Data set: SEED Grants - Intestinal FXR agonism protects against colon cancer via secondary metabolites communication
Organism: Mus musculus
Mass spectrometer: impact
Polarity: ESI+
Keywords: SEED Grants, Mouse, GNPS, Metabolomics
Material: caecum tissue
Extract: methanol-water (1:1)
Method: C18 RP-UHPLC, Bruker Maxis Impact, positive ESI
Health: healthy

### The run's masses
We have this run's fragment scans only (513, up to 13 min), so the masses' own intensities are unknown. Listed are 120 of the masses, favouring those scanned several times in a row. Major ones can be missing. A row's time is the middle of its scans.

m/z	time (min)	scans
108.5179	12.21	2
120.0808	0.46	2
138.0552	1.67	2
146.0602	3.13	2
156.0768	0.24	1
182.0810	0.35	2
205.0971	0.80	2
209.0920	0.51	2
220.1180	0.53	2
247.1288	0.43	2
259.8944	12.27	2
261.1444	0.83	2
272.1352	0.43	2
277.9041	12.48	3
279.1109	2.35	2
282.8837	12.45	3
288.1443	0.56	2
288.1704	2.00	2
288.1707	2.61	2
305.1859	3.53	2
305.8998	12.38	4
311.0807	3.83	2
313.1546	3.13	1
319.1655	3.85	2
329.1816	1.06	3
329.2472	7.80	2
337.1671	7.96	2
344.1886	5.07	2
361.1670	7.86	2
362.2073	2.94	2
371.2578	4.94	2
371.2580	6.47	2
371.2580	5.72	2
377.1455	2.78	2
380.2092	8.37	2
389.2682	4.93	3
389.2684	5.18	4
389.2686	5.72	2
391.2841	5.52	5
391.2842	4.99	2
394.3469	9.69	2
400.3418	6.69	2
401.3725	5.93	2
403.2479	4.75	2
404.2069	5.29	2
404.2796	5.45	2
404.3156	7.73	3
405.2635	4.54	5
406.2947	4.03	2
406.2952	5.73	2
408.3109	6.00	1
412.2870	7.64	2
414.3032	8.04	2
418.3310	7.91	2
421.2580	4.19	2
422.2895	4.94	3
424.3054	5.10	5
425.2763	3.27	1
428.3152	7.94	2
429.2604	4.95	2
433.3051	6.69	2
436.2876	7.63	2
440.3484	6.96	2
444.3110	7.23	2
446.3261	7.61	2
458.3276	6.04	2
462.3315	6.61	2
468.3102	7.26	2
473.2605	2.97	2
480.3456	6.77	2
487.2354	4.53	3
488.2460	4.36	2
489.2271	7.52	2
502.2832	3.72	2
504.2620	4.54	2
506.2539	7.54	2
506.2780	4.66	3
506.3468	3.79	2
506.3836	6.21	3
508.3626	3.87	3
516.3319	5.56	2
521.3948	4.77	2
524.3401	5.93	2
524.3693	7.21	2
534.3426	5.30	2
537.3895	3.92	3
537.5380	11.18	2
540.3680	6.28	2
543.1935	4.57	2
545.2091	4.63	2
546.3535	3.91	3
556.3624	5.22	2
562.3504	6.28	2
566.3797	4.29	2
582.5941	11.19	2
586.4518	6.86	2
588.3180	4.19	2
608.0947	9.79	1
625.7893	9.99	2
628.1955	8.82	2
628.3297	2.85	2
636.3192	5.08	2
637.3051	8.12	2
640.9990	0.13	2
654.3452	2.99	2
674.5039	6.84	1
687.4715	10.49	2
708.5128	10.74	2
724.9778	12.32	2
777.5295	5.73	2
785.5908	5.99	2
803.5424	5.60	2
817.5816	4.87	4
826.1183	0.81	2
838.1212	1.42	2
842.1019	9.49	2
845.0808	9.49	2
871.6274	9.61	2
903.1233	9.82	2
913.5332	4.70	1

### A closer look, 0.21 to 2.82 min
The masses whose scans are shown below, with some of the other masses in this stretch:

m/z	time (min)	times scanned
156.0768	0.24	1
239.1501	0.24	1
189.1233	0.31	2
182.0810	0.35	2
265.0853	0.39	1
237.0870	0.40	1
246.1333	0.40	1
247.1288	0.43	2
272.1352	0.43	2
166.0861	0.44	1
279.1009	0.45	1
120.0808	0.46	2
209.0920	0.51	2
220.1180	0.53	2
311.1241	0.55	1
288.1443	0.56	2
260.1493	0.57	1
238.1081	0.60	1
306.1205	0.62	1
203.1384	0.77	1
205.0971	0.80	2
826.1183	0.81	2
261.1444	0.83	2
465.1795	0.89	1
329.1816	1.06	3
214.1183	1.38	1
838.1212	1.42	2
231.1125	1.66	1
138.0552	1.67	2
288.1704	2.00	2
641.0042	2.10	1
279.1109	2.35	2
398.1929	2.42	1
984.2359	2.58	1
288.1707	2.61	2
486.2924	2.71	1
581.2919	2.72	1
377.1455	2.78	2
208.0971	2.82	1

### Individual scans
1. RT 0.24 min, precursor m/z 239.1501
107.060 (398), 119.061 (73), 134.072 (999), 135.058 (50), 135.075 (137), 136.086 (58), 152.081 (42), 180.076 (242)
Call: Neutral losses: C3H9N to 180.076. Candidate ion formulas, none certain: C11H19N4O2+ 0.60. Under C11H19N4O2+: fragments: 180.076 C8H10N3O2+, 152.081 C7H10N3O+, 134.072 C7H8N3+, 119.061 C7H7N2+, 107.060 C6H7N2+. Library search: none.

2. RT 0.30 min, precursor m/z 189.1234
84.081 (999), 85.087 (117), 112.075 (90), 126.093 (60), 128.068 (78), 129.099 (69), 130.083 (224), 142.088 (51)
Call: Tentatively N-alpha-acetyllysine, CC(=O)NC(CCCCN)C(=O)O (C8H16N2O3, [M+H]+). Class: Carboxylic acids and derivatives.
Chance of each structure for C8H16N2O3 [M+H]+:
N-alpha-acetyllysine, CC(=O)NC(CCCCN)C(=O)O, p=58%
none of these, p=42%
Peak assignments:
84.081: C5H10N+ (C3H7NO3 lost)
112.075: C6H10NO+ (C2H7NO2 lost)

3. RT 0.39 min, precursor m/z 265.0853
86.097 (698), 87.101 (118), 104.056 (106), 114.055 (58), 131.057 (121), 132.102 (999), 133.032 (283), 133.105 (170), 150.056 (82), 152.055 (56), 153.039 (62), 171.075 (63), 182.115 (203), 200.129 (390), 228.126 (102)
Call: By mass alone: 132.102 C6H14NO2+, 114.055 C5H8NO2+, 86.097 C5H12N+. Commonly read as 86.097 (leucine or isoleucine immonium), though other structures fit. No formula scored well. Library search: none.

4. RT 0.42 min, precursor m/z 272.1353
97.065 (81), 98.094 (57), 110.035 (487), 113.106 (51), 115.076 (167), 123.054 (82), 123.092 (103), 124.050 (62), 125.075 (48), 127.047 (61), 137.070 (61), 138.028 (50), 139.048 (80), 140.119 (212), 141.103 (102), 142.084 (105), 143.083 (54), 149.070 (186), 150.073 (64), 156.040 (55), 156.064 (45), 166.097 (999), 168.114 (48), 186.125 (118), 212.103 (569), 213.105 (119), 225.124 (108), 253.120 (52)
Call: Ion formula probably C10H18N5O4+.
Peak assignments:
97.065: C6H9O+ (C4H9N5O3 lost)
110.035: C4H4N3O+ (C6H14N2O3 lost)
115.076: C6H11O2+ (C4H7N5O2 lost)
123.092: C7H11N2+ (C3H7N3O4 lost)
124.050: C5H6N3O+ (C5H12N2O3 lost)
137.070: C7H9N2O+ (C3H9N3O3 lost)
140.119: C7H14N3+ (C3H4N2O4 lost)
141.103: C7H13N2O+ (C3H5N3O3 lost)
149.070: C8H9N2O+ (C2H9N3O3 lost)
156.040: C5H6N3O3+ (C5H12N2O lost)
166.097: C8H12N3O+ (C2H6N2O3 lost)
212.103: C9H14N3O3+ (CH4N2O lost)

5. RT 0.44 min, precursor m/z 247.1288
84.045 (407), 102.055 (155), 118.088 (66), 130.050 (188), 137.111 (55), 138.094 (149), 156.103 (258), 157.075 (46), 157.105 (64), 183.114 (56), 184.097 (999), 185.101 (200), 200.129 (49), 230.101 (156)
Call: C10H19N2O5+; most likely C10H18N2O5 as [M+H]+. No structure assigned. Class: Carboxylic acids and derivatives. A better scan would help confirm this.
Chance of each structure for C10H18N2O5 [M+H]+:
gamma-glutamylvaline, CC(C)C(NC(=O)CCC(N)C(=O)O)C(=O)O, p=33%
2-amino-5-[[(1S)-1-carboxybutyl]amino]-5-oxopentanoic acid, CCCC(NC(=O)CCC(N)C(=O)O)C(=O)O, p=12%
none of these, p=55%
Peak assignments:
102.055: C4H8NO2+ (C6H11NO3 lost)
130.050: C5H8NO3+ (C5H11NO2 lost)
184.097: C9H14NO3+ (CH5NO2 lost)

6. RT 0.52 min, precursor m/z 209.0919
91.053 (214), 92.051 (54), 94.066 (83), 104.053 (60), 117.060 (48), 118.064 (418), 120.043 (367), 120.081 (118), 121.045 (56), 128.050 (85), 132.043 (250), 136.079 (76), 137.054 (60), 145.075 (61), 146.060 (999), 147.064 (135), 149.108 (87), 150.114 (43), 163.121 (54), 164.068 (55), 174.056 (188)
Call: Tentatively Kynurenine, Nc1ccccc1C(=O)CC(N)C(=O)O (C10H12N2O3, [M+H]+). This spectrum alone may not be enough to confirm it.
Chance of each structure for C10H12N2O3 [M+H]+:
Kynurenine, Nc1ccccc1C(=O)CC(N)C(=O)O, p=58%
none of these, p=42%
Peak assignments:
118.064: C8H8N+ (C2H5NO3 lost)
120.081: C8H10N+ (C2H3NO3 lost)
128.050: C9H6N+
145.075: C9H9N2+ (CH2O2 + H2O lost)
146.060: C9H8NO+ (CH5NO2 lost)

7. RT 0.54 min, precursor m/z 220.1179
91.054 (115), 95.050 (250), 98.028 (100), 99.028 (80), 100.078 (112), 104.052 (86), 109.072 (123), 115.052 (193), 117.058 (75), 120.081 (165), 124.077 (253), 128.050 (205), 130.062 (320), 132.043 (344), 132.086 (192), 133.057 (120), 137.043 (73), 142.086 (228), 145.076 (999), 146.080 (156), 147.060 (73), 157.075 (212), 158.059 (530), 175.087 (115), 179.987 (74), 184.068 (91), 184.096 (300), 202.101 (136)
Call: Ion formula probably C9H18NO5+.

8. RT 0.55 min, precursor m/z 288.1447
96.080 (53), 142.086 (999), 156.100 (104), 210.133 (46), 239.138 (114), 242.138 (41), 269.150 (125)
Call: Ion formula probably C13H22NO6+. A better scan would help confirm this.
Peak assignments:
96.080: C6H10N+ (C7H12O6 lost)
142.086: C7H12NO2+ (C6H10O4 lost)
242.138: C12H20NO4+ (CH2O2 lost)

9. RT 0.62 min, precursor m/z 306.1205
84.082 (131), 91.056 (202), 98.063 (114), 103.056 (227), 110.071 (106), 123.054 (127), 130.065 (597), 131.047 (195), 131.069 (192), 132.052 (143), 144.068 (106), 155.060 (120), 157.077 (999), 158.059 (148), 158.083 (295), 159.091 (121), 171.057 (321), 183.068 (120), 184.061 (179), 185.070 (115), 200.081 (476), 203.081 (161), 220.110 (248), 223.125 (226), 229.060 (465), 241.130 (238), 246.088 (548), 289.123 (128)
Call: Neutral losses: C6H10O5 to 144.068. By mass alone: 159.091 C10H11N2+, 157.077 C10H9N2+, 130.065 C9H8N+, 110.071 C5H8N3+. Commonly read as 130.065 (indole methylene), though other structures fit. No formula scored well. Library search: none.

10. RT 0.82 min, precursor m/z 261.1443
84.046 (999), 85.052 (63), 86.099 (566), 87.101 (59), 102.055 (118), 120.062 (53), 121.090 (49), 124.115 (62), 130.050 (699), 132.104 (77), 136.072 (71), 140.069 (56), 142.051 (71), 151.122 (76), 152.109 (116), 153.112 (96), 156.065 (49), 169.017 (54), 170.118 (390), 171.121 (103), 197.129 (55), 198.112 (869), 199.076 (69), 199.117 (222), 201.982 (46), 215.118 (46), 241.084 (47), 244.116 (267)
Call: Composition C11H21N2O5+; not identified further. A better scan would help confirm this.

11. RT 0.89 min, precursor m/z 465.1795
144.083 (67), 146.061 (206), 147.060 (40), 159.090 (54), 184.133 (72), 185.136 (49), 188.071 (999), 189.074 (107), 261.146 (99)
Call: Ion formula probably C21H29N4O6S+.
Chance of each structure for C21H28N4O6S [M+H]+:
CSCCC(NC(=O)C(N)CCC(=O)O)C(=O)NC(Cc1c[nH]c2ccccc12)C(=O)O, p=15%
CSCCC(N)C(=O)NC(CCC(=O)O)C(=O)NC(Cc1c[nH]c2ccccc12)C(=O)O, p=10%
none of these, p=75%
Peak assignments:
144.083: C7H14NS+
184.133: C10H18NO2+
185.136: C11H21S+
188.071: C11H10NO2+

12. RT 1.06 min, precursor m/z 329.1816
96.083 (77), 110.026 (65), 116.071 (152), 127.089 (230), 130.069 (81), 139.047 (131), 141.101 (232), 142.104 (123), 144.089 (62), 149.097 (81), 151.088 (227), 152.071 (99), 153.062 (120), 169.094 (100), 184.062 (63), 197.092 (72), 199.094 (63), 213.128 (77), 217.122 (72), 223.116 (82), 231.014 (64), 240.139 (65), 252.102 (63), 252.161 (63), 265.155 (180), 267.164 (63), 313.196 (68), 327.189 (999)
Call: By mass alone: 152.071 C8H10NO2+, 116.071 C5H10NO2+. No formula scored well. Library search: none.

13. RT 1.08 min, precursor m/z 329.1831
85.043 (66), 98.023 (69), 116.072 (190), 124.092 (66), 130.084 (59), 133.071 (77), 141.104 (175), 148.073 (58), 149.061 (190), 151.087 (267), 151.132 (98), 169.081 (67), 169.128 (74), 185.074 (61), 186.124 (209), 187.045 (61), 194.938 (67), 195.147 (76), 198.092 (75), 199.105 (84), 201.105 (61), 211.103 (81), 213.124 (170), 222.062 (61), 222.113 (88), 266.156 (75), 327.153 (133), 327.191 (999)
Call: By mass alone: 151.087 C8H11N2O+, 98.023 C4H4NO2+. No formula scored well. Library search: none.

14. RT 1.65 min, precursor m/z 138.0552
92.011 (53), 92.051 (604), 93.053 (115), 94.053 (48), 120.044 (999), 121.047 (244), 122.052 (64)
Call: Composition C7H8NO2+; not identified further. A better scan would help confirm this.
Peak assignments:
120.044: C7H6NO+ (H2O lost)

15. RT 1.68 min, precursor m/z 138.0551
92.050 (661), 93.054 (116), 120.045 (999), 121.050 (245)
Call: Composition C7H8NO2+; not identified further. A better scan would help confirm this.
Peak assignments:
92.050: C6H6N+ (CH2O2 lost)
120.045: C7H6NO+ (H2O lost)

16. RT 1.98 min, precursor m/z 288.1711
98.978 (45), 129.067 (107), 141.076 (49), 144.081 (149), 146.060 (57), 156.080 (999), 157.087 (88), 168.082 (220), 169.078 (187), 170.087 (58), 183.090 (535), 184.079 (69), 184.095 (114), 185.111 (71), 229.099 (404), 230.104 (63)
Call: C16H22N3O2+; most likely C16H21N3O2 as [M+H]+. No structure assigned. A better scan would help confirm this.
Peak assignments:
144.081: C10H10N+ (C6H12N2O2 lost)
146.060: C9H8NO+ (C7H14N2O lost)
156.080: C11H10N+ (C5H12N2O2 lost)
168.082: C12H10N+ (C4H12N2O2 lost)

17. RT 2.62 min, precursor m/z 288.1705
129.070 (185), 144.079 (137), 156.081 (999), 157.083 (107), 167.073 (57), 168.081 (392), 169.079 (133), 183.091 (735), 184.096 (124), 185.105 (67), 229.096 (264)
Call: Ion formula probably C16H22N3O2+.
Peak assignments:
129.070: C10H9+ (C6H13N3O2 lost)
156.081: C11H10N+ (C5H12N2O2 lost)
168.081: C12H10N+ (C4H12N2O2 lost)
183.091: C12H11N2+ (C4H11NO2 lost)
229.096: C13H13N2O2+ (C3H9N lost)

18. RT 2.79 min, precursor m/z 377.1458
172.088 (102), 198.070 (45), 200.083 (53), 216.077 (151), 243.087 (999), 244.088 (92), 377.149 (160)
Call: Tentatively Riboflavin, Cc1cc2nc3c(=O)[nH]c(=O)nc-3n(CC(O)C(O)C(O)CO)c2cc1C (C17H20N4O6, [M+H]+).
Chance of each structure for C17H20N4O6 [M+H]+:
Riboflavin, Cc1cc2nc3c(=O)[nH]c(=O)nc-3n(CC(O)C(O)C(O)CO)c2cc1C, p=58%
Cc1ccc2c(nc3c(=O)[nH]c(=O)nc-3n2CC(O)C(O)C(O)CO)c1C, p=6%
none of these, p=36%
Peak assignments:
172.088: C10H10N3+
216.077: C11H10N3O2+ (C6H11NO4 lost)
377.149: precursor

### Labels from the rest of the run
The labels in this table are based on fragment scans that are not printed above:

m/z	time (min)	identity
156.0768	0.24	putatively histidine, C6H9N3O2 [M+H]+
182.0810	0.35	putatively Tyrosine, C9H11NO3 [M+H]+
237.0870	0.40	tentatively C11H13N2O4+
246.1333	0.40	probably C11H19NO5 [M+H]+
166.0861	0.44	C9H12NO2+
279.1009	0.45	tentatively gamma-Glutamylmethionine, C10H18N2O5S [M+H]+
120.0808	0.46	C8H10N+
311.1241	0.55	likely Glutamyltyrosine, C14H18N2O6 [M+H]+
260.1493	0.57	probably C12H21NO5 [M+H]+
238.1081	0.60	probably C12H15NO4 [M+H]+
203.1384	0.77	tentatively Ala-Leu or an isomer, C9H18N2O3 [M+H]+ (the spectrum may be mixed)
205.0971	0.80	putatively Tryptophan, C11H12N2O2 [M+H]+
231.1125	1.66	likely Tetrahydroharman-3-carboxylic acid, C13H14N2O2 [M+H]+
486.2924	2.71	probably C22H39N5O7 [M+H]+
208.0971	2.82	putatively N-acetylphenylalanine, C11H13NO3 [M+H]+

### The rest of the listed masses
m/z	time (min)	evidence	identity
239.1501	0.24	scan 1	unknown
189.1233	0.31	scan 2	tentatively N-alpha-acetyllysine, C8H16N2O3 [M+H]+
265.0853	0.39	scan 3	unknown
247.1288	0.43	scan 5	probably C10H18N2O5 [M+H]+
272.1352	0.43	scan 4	tentatively C10H18N5O4+
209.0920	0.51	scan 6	tentatively Kynurenine, C10H12N2O3 [M+H]+
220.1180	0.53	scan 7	tentatively C9H18NO5+
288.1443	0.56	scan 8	tentatively C13H22NO6+
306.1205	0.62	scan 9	unknown
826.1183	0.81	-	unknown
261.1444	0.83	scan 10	probably C11H21N2O5+
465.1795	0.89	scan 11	tentatively C21H29N4O6S+
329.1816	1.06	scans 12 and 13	unknown
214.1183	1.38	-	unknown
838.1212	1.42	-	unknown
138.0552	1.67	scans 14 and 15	probably C7H8NO2+
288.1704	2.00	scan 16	probably C16H21N3O2 [M+H]+
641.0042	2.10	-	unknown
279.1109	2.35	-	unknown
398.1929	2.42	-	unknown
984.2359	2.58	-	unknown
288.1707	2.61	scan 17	tentatively C16H22N3O2+
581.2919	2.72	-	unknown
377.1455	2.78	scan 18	tentatively Riboflavin, C17H20N4O6 [M+H]+